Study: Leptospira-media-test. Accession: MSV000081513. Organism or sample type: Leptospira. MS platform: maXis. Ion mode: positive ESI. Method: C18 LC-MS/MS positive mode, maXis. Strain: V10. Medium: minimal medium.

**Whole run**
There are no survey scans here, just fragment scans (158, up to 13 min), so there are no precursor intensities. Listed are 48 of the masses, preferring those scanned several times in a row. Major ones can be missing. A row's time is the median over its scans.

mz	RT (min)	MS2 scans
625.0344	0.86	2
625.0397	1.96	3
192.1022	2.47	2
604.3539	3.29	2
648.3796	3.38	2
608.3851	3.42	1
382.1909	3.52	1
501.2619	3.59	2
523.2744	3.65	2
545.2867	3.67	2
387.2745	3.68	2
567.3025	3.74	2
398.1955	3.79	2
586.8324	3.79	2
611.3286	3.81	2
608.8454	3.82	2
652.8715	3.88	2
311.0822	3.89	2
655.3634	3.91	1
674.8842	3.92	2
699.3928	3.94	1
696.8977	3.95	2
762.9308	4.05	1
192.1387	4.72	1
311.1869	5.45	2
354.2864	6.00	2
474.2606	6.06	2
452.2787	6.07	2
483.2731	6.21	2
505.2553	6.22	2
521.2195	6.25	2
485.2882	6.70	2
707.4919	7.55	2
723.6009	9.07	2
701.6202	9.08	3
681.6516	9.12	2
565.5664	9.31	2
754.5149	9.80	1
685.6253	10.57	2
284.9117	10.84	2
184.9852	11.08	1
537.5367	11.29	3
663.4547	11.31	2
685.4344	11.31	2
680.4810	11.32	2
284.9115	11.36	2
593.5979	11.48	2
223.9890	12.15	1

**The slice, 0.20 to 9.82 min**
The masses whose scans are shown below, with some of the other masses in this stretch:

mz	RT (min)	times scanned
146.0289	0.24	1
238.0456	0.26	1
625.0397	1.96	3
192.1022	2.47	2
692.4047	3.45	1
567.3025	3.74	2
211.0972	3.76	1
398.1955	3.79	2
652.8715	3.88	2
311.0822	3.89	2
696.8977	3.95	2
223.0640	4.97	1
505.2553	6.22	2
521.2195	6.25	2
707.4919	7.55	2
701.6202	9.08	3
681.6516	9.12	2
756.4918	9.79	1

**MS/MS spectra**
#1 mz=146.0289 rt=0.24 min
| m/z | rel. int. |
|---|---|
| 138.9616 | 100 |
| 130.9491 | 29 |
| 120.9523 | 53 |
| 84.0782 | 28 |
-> Reads as inorganic or metal-containing ion.

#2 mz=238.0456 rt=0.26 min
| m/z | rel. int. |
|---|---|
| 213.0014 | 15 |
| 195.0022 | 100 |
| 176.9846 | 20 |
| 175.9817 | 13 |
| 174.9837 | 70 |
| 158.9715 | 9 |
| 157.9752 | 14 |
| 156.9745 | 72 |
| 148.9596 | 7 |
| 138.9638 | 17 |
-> [M+Na]+ of C5H14NO6P; best candidate, uncertain: glycerol-3-phosphoethanolamine, NCCOP(=O)(O)OCC(O)CO. Much of the strong signal is not assigned to this ion.

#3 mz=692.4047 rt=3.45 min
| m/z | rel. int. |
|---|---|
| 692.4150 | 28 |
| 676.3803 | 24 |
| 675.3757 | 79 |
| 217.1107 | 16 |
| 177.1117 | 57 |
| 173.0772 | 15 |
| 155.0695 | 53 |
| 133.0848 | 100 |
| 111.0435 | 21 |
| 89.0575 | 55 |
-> Composition C30H62NO16+; not identified further. A better scan would help confirm this.

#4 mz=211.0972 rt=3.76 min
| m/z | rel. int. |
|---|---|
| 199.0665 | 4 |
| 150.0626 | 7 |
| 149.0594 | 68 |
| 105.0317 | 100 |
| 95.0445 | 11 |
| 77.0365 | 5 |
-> Best ion formula, uncertain: C11H15O4+. The call may need more than this one scan. Much of the strong signal is not assigned to this ion.

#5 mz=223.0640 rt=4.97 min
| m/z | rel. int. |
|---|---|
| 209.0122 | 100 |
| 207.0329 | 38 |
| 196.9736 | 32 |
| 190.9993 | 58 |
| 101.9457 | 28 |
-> Likely iron adduct ion: FeC7H19O4+.

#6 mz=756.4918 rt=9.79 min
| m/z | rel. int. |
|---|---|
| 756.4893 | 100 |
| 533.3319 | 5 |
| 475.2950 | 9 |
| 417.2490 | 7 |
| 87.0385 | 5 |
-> Best ion formula, uncertain: C41H66N5O8+.
Peak formulas, by exact mass:
756.4893 = C41H66N5O8+ (precursor)
533.3319 = C28H45N4O6+
475.2950 = C30H39N2O3+

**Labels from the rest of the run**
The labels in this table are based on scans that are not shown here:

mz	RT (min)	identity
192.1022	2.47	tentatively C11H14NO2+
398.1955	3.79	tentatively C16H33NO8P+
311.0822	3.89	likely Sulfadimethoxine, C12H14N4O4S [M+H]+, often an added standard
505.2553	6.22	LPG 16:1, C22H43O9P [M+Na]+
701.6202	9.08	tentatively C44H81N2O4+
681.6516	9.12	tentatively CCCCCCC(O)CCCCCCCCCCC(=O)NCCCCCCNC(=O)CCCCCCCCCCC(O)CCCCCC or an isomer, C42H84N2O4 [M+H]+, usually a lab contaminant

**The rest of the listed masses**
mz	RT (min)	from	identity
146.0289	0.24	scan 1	probably an inorganic or metal-containing ion
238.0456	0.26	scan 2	tentatively glycerol-3-phosphoethanolamine, C5H14NO6P [M+Na]+ (the spectrum may be mixed)
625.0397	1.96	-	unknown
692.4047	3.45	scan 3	probably C30H62NO16+
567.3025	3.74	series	probably an ethoxylated polymer, in a series 44.026 Da apart in neutral mass
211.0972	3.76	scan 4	tentatively C11H15O4+ (the spectrum may be mixed)
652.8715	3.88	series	probably an ethoxylated polymer, in a series 44.026 Da apart in neutral mass
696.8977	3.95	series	probably an ethoxylated polymer, in a series 44.026 Da apart in neutral mass
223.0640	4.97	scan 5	probably an iron adduct ion
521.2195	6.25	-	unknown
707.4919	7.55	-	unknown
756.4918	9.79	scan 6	tentatively C41H66N5O8+